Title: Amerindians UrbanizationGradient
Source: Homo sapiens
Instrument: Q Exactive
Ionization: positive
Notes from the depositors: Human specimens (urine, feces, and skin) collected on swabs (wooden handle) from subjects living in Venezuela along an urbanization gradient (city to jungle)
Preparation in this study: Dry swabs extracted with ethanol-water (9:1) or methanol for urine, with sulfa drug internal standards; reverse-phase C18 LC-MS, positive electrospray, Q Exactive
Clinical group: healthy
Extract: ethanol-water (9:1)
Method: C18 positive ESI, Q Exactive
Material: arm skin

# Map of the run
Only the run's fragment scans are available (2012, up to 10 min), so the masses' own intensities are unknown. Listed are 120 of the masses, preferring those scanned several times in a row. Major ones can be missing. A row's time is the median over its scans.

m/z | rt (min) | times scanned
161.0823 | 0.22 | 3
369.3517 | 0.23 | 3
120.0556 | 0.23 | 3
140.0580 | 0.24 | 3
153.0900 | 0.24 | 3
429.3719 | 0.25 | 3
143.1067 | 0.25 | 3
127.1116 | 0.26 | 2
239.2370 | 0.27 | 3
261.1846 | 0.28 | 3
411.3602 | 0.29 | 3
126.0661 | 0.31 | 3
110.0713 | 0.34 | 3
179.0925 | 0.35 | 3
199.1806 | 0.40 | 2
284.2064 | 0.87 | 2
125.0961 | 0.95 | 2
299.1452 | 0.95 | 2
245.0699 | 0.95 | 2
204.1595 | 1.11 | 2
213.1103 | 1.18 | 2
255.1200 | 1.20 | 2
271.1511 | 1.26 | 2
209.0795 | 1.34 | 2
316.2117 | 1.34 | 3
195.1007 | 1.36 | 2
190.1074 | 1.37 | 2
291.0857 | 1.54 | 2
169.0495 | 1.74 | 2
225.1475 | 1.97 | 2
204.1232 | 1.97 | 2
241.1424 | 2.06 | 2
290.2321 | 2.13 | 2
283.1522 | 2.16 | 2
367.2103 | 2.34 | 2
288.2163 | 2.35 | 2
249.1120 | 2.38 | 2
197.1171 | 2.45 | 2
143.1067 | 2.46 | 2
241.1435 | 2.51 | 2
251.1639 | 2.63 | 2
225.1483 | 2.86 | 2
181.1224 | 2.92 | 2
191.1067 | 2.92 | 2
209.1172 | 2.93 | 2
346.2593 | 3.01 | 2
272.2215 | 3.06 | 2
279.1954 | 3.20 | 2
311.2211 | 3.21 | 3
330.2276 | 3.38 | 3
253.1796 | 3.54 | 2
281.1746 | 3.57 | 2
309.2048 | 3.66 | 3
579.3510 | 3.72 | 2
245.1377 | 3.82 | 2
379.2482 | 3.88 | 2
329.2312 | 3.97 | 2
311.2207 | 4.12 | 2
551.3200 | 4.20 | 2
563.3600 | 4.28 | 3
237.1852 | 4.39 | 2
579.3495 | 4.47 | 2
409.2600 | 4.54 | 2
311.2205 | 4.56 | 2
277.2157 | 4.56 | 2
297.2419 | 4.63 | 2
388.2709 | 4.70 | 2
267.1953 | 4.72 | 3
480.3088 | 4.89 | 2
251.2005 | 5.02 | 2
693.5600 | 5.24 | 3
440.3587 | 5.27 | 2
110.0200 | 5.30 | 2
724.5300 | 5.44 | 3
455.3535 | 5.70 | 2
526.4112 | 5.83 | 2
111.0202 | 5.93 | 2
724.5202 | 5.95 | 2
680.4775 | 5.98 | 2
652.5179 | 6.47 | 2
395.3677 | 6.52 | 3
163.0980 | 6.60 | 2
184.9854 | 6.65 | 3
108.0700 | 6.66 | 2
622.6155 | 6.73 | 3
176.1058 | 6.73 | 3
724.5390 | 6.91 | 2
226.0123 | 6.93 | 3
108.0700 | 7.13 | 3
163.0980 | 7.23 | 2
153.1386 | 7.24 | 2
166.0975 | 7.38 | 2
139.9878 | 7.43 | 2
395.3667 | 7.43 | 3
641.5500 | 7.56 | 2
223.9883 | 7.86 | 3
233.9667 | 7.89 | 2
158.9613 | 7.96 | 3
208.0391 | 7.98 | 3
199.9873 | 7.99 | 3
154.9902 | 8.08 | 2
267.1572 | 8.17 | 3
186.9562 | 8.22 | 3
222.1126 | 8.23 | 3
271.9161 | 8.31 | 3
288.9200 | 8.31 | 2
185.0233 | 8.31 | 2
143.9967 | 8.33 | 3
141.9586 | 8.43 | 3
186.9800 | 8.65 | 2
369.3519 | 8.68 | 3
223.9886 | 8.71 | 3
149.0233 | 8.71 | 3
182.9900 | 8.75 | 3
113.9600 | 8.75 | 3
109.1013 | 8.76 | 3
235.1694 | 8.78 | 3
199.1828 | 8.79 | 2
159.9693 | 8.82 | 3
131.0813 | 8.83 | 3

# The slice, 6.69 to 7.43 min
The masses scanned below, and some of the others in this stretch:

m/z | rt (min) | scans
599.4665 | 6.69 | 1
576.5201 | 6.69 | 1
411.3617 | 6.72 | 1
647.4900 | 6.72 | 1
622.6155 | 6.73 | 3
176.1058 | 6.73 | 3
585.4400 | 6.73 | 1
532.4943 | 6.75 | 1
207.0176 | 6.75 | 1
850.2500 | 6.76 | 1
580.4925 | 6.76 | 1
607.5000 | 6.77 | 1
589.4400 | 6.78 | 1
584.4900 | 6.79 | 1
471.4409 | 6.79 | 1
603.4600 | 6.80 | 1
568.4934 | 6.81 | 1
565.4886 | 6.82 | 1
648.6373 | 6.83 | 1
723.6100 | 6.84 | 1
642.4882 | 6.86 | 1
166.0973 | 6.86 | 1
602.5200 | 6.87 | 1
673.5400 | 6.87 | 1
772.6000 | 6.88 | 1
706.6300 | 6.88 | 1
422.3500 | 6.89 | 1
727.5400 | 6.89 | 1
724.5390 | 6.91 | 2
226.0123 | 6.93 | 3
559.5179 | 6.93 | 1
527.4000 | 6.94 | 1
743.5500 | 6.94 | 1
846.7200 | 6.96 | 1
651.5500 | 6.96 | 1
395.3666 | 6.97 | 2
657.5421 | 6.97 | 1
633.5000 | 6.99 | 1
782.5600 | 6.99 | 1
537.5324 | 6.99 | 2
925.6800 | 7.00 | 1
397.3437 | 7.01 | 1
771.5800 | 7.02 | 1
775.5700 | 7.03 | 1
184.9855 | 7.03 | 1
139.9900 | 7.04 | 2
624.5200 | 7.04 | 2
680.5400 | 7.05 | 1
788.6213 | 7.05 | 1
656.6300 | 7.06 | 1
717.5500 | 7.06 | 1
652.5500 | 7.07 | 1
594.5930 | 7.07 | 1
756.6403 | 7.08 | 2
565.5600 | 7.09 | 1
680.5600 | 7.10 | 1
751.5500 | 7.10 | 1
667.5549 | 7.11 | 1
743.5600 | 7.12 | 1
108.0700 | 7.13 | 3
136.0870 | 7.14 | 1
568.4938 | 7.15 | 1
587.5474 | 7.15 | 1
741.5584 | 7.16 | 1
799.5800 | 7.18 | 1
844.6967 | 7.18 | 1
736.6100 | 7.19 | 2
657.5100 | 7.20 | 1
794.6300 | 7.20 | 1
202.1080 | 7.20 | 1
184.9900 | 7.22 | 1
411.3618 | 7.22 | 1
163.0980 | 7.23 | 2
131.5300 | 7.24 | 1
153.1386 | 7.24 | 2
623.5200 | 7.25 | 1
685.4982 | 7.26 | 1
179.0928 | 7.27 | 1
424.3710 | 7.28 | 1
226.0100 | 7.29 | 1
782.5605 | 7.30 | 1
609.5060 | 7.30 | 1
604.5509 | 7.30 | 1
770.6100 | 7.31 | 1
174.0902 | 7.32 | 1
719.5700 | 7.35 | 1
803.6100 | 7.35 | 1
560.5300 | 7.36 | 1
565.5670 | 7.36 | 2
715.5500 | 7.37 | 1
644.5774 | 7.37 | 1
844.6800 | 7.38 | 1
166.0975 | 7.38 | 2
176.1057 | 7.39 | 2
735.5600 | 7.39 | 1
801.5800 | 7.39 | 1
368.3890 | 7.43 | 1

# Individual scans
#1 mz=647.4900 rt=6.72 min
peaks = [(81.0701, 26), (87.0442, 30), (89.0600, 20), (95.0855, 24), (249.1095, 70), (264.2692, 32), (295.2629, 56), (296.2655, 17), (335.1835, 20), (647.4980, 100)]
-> Fragments with one fitting formula: 95.0855 C7H11+, 89.0600 C4H9O2+, 87.0442 C4H7O2+, 81.0701 C6H9+. Commonly read as 89.0600 (polyethylene glycol unit), though other structures fit.

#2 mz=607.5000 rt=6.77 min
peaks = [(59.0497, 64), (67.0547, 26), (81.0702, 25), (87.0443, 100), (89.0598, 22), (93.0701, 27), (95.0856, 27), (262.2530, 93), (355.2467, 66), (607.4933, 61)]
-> Fragments with one fitting formula: 95.0856 C7H11+, 93.0701 C7H9+, 87.0443 C4H7O2+, 67.0547 C5H7+, 59.0497 C3H7O+.

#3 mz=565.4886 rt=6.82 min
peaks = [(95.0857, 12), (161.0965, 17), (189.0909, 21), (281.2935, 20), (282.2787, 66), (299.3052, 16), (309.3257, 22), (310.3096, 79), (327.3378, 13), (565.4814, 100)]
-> Fragments with one fitting formula: 95.0857 C7H11+.

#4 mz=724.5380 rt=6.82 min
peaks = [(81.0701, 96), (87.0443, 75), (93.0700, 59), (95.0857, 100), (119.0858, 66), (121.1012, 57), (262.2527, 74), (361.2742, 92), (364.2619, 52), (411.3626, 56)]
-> Fragments with one fitting formula: 119.0858 C9H11+, 95.0857 C7H11+, 93.0700 C7H9+, 87.0443 C4H7O2+, 81.0701 C6H9+. Ranked ion formulas (unconfirmed): C41H74NO9+ 0.58. If right, neutral C41H73NO9, [M+H]+.

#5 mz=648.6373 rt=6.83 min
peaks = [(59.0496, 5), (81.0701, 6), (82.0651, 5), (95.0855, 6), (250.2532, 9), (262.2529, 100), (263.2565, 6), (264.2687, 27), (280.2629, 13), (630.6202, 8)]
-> Fragments with one fitting formula: 95.0855 C7H11+, 82.0651 C5H8N+, 81.0701 C6H9+, 59.0496 C3H7O+.

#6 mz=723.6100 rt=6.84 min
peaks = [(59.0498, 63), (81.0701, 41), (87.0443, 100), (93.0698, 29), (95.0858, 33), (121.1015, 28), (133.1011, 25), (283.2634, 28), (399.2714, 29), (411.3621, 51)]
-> Fragments with one fitting formula: 95.0858 C7H11+, 93.0698 C7H9+, 87.0443 C4H7O2+, 81.0701 C6H9+, 59.0498 C3H7O+.

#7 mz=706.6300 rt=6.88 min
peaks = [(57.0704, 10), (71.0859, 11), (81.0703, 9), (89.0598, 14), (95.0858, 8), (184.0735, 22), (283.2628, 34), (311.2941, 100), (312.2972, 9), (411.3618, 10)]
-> Fragments with one fitting formula: 95.0858 C7H11+, 89.0598 C4H9O2+, 81.0703 C6H9+, 71.0859 C5H11+, 57.0704 C4H9+.

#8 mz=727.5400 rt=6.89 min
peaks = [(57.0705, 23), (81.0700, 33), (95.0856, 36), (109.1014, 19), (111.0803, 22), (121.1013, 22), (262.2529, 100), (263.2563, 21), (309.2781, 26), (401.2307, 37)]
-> Fragments with one fitting formula: 109.1014 C8H13+, 95.0856 C7H11+, 81.0700 C6H9+, 57.0705 C4H9+.

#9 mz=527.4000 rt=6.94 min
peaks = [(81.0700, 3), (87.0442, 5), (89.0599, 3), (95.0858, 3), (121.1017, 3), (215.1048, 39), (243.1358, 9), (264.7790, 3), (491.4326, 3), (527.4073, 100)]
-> Fragments with one fitting formula: 95.0858 C7H11+, 89.0599 C4H9O2+, 87.0442 C4H7O2+, 81.0700 C6H9+.

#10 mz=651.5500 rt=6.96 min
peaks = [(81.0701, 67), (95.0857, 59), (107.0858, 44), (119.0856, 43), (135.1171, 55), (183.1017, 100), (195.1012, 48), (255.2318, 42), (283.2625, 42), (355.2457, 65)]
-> Fragments with one fitting formula: 135.1171 C10H15+, 119.0856 C9H11+, 107.0858 C8H11+, 95.0857 C7H11+, 81.0701 C6H9+. Ranked ion formulas (unconfirmed): C35H75N2O8+ 0.10.

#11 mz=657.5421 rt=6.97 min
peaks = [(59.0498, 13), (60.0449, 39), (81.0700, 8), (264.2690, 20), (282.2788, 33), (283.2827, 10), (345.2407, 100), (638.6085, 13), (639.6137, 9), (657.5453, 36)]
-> Fragments with one fitting formula: 81.0700 C6H9+, 60.0449 C2H6NO+, 59.0498 C3H7O+.

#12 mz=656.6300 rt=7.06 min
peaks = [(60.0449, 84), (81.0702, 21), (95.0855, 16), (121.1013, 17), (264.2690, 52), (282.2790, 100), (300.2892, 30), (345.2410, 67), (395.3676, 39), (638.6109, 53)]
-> Fragments with one fitting formula: 95.0855 C7H11+, 81.0702 C6H9+, 60.0449 C2H6NO+.

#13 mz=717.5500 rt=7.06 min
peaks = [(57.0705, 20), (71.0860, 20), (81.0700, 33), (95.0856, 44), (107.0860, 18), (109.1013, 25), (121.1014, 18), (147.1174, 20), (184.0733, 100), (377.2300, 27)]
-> Fragments with one fitting formula: 147.1174 C11H15+, 109.1013 C8H13+, 95.0856 C7H11+, 81.0700 C6H9+, 71.0860 C5H11+.

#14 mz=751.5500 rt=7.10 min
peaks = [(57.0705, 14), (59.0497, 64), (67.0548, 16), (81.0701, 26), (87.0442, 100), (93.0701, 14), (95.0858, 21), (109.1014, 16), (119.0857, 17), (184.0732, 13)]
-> Fragments with one fitting formula: 119.0857 C9H11+, 95.0858 C7H11+, 87.0442 C4H7O2+, 81.0701 C6H9+, 59.0497 C3H7O+. Ranked ion formulas (unconfirmed): C40H80O10P+ 0.56; C47H75O7+ 0.37. If right, neutral C40H79O10P, [M+H]+.

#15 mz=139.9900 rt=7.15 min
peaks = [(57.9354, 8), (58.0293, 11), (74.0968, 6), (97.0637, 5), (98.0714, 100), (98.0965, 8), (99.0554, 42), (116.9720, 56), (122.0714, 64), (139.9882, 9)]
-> No annotation.

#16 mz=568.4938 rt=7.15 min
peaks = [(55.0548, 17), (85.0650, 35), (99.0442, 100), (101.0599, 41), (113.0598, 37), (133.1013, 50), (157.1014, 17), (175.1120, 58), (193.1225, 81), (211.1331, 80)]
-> Ion formula probably C34H66NO5+. Class: Carboxylic acids and derivatives. A better scan would help confirm this.

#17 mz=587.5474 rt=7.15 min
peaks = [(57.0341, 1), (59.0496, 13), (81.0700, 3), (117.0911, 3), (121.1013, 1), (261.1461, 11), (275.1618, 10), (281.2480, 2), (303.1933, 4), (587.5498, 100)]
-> Ion formula probably C36H72N2NaO2+. This ion alone may not settle the call.

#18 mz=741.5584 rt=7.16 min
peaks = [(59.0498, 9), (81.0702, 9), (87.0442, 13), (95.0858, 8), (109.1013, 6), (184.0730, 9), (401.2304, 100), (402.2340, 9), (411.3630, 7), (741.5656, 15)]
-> Fragments with one fitting formula: 109.1013 C8H13+, 95.0858 C7H11+, 87.0442 C4H7O2+, 81.0702 C6H9+, 59.0498 C3H7O+.

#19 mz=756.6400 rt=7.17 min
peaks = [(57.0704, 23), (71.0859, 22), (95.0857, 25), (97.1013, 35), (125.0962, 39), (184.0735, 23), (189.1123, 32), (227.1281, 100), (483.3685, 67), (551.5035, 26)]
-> Fragments with one fitting formula: 97.1013 C7H13+, 95.0857 C7H11+, 71.0859 C5H11+, 57.0704 C4H9+.

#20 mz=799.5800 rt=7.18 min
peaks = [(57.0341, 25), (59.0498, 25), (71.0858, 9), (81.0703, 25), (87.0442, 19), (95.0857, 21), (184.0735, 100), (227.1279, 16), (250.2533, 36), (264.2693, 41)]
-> Fragments with one fitting formula: 95.0857 C7H11+, 87.0442 C4H7O2+, 81.0703 C6H9+, 59.0498 C3H7O+, 57.0341 C3H5O+.

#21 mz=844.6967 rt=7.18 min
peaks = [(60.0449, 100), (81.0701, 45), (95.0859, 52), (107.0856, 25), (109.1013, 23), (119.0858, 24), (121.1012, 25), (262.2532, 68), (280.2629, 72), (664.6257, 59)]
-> Fragments with one fitting formula: 119.0858 C9H11+, 107.0856 C8H11+, 95.0859 C7H11+, 81.0701 C6H9+, 60.0449 C2H6NO+.

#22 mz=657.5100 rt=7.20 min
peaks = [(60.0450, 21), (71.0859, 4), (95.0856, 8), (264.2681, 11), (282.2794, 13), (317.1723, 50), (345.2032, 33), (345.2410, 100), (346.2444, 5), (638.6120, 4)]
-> Ion formula probably C39H70NaO6+. A better scan would help confirm this.

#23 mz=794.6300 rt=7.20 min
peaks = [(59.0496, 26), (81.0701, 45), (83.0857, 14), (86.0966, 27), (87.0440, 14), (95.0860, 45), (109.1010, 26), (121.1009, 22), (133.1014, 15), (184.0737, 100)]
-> Fragments with one fitting formula: 109.1010 C8H13+, 95.0860 C7H11+, 86.0966 C5H12N+, 81.0701 C6H9+, 59.0496 C3H7O+.

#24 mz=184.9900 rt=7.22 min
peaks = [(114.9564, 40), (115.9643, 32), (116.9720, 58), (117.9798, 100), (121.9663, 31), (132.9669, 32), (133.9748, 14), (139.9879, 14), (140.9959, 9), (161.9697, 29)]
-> Reads as inorganic or metal-containing ion.

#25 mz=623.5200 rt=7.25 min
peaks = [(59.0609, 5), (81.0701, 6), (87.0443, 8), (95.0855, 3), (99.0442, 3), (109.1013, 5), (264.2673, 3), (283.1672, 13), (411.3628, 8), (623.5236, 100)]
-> Ion formula probably C36H72NaO6+. This ion alone may not settle the call.

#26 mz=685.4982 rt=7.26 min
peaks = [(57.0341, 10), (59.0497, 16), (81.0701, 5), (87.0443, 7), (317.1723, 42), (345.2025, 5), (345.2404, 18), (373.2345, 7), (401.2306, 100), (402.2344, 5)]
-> Fragments with one fitting formula: 87.0443 C4H7O2+, 81.0701 C6H9+, 59.0497 C3H7O+, 57.0341 C3H5O+. Ranked ion formulas (unconfirmed): C37H69N2O9+ 0.15.

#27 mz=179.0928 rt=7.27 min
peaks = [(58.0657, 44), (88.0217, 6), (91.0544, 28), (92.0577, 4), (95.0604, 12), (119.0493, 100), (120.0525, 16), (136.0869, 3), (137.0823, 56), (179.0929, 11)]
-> Losses from the precursor: C2H2O to 137.0823. Ion formula C8H11N4O+; adduct and structure open.

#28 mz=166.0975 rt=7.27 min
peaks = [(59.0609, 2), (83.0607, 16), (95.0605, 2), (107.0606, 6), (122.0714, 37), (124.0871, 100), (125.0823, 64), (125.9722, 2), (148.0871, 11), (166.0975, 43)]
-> Losses from the precursor: H2O to 148.0871, C2H2O to 124.0871. Ion C8H12N3O+, likely [M+H]+ of C8H11N3O; structure open.
Chance of each structure for C8H11N3O [M+H]+:
N-[(2-methylpyrimidin-4-yl)methyl]acetamide, CC(=O)NCc1ccnc(C)n1: 0.05
CC(=O)Cc1cnc(C)nc1N (in silico): 0.05
Cc1ncc(CCC=O)c(N)n1 (in silico): 0.03
other: 0.87

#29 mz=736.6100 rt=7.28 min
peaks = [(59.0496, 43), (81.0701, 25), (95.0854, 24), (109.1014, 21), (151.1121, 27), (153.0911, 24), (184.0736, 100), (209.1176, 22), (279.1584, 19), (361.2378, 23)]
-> Fragments with one fitting formula: 151.1121 C10H15O+, 109.1014 C8H13+, 95.0854 C7H11+, 81.0701 C6H9+, 59.0496 C3H7O+.

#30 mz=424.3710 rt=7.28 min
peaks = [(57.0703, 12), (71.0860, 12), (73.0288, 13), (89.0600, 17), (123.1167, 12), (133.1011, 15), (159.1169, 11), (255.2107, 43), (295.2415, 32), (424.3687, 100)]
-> Fragments with one fitting formula: 123.1167 C9H15+, 89.0600 C4H9O2+, 73.0288 C3H5O2+, 71.0860 C5H11+, 57.0703 C4H9+. Commonly read as 89.0600 (polyethylene glycol unit), though other structures fit.

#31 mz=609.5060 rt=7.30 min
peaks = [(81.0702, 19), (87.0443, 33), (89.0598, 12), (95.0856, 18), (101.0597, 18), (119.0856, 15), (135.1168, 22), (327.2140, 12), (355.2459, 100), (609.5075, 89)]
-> Fragments with one fitting formula: 135.1168 C10H15+, 119.0856 C9H11+, 95.0856 C7H11+, 87.0443 C4H7O2+, 81.0702 C6H9+.

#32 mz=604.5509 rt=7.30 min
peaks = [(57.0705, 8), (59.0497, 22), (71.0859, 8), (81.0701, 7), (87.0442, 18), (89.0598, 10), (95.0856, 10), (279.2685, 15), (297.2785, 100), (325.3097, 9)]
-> Ranked ion formulas (unconfirmed): C35H74NO6+ 0.50. If right, neutral C35H70O6, [M+NH4]+. Assuming C35H74NO6+: fragment formulas: 297.2785 C19H37O2+, 87.0442 C4H7O2+, 59.0497 C3H7O+.

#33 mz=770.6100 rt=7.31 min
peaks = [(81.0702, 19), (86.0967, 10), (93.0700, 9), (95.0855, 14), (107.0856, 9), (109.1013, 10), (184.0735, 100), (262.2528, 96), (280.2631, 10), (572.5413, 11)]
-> [M+H]+ of PC O-36:3, C44H84NO7P (rule-based lipid annotation).

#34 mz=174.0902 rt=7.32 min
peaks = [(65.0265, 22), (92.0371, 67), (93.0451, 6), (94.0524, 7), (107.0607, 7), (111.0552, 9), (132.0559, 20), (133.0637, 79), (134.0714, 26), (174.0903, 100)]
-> Fragments with one fitting formula: 134.0714 C7H8N3+, 107.0607 C6H7N2+.

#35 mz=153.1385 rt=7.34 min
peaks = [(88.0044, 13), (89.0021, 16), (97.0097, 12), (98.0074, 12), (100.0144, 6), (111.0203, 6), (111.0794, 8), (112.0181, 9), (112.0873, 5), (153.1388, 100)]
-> Ion formula probably C9H17N2+. This ion alone may not settle the call.

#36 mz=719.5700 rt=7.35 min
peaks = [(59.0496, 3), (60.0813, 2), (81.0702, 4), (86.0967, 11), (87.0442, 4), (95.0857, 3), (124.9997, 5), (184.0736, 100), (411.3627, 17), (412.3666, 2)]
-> Fragments: 184.0736 C5H15NO4P+, 124.9997 C2H6O4P+, 86.0967 C5H12N+. Ion C39H80N2O7P+, likely [M+H]+ of C39H79N2O7P; structure open.

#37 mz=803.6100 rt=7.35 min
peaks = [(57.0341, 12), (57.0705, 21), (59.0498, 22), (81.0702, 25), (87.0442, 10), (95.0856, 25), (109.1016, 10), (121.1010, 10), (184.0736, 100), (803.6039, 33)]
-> Fragments with one fitting formula: 95.0856 C7H11+, 81.0702 C6H9+, 59.0498 C3H7O+, 57.0705 C4H9+, 57.0341 C3H5O+.

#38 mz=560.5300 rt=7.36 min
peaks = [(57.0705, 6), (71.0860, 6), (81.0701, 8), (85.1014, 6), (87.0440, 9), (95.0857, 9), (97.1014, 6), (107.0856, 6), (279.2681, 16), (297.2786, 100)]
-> Fragments with one fitting formula: 97.1014 C7H13+, 95.0857 C7H11+, 87.0440 C4H7O2+, 85.1014 C6H13+, 81.0701 C6H9+.

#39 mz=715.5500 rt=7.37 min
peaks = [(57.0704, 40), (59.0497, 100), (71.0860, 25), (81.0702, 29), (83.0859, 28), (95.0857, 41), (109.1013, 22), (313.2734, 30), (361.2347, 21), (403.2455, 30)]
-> Fragments with one fitting formula: 95.0857 C7H11+, 83.0859 C6H11+, 81.0702 C6H9+, 59.0497 C3H7O+, 57.0704 C4H9+.

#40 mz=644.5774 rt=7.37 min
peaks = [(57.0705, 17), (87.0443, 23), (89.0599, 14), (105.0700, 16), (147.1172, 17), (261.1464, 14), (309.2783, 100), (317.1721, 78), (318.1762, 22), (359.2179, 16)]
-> Fragments with one fitting formula: 147.1172 C11H15+, 105.0700 C8H9+, 89.0599 C4H9O2+, 87.0443 C4H7O2+, 57.0705 C4H9+.

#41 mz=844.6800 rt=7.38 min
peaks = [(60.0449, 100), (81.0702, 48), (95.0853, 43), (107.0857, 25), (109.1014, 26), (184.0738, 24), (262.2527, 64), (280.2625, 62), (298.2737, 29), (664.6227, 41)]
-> Fragments with one fitting formula: 109.1014 C8H13+, 107.0857 C8H11+, 95.0853 C7H11+, 81.0702 C6H9+, 60.0449 C2H6NO+.

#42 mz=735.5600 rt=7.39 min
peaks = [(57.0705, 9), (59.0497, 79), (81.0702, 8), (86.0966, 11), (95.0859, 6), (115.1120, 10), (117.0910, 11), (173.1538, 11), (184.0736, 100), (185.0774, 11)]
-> Fragments with one fitting formula: 115.1120 C7H15O+, 86.0966 C5H12N+, 81.0702 C6H9+, 59.0497 C3H7O+, 57.0705 C4H9+.

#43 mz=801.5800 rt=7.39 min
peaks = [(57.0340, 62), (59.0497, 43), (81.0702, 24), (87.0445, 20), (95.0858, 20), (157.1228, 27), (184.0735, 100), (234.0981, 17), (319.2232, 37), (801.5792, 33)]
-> Fragments with one fitting formula: 157.1228 C9H17O2+, 95.0858 C7H11+, 81.0702 C6H9+, 59.0497 C3H7O+, 57.0340 C3H5O+.

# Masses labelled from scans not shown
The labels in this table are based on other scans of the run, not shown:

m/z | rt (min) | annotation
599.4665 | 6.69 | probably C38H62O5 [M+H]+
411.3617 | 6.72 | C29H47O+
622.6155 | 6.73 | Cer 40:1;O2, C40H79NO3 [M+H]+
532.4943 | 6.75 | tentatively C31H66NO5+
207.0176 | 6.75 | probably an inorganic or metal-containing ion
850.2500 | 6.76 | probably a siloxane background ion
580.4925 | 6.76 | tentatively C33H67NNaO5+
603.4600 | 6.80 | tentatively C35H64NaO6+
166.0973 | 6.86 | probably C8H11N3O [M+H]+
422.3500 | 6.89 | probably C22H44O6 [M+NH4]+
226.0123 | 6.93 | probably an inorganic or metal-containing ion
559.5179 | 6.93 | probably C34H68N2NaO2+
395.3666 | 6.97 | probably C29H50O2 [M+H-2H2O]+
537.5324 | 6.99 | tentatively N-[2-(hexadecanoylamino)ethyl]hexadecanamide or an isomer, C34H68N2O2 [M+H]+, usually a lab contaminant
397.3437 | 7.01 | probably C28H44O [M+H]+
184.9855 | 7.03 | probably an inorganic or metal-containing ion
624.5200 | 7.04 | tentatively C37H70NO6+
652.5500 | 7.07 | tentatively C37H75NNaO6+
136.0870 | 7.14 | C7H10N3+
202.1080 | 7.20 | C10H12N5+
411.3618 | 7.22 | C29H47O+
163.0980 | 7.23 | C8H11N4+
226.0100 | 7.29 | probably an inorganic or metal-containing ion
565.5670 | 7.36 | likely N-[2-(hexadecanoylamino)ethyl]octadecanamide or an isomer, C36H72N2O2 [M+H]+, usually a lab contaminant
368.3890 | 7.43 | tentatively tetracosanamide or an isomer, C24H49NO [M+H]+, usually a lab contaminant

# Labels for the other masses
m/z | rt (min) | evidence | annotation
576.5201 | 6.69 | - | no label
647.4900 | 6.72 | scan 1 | no label
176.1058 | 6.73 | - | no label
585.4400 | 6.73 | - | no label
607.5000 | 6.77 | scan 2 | no label
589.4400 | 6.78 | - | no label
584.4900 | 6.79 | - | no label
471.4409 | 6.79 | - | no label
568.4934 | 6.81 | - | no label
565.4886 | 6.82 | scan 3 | no label
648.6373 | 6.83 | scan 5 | no label
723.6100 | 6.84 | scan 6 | no label
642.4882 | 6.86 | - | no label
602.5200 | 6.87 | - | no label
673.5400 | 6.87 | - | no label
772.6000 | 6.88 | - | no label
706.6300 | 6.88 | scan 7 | no label
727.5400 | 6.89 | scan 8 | no label
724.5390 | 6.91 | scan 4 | no label
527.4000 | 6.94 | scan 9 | no label
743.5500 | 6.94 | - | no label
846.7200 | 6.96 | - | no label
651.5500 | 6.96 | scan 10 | no label
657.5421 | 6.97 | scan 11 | no label
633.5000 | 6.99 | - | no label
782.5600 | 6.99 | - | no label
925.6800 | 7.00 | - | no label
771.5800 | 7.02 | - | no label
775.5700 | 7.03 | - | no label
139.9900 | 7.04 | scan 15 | no label
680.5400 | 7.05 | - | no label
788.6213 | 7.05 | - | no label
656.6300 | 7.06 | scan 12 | no label
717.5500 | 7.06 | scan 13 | no label
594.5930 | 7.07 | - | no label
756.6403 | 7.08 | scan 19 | no label
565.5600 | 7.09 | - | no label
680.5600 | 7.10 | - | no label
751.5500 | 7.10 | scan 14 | no label
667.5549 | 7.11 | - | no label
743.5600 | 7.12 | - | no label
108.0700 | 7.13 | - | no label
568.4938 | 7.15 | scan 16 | tentatively C34H66NO5+
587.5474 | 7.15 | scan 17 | tentatively C36H72N2NaO2+
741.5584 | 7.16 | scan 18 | no label
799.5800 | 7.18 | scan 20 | no label
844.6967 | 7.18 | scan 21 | no label
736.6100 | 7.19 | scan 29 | no label
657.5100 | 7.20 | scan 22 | tentatively C39H70NaO6+
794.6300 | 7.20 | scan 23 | no label
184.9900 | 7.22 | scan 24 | probably an inorganic or metal-containing ion
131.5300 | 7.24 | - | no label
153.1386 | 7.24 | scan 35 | tentatively C9H17N2+
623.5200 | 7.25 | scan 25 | tentatively C36H72NaO6+
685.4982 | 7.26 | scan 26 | no label
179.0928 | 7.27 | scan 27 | C8H11N4O+
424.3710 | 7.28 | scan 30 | no label
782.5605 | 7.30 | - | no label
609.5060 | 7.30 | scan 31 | no label
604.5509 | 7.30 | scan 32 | no label
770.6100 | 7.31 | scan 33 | PC O-36:3, C44H84NO7P [M+H]+
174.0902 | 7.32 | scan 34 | no label
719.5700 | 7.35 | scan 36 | probably C39H79N2O7P [M+H]+
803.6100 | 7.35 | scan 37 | no label
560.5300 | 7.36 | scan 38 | no label
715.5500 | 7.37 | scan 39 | no label
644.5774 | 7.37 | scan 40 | no label
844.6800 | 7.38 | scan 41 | no label
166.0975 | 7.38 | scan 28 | probably C8H11N3O [M+H]+
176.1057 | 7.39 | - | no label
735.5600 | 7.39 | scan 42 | no label
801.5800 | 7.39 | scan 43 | no label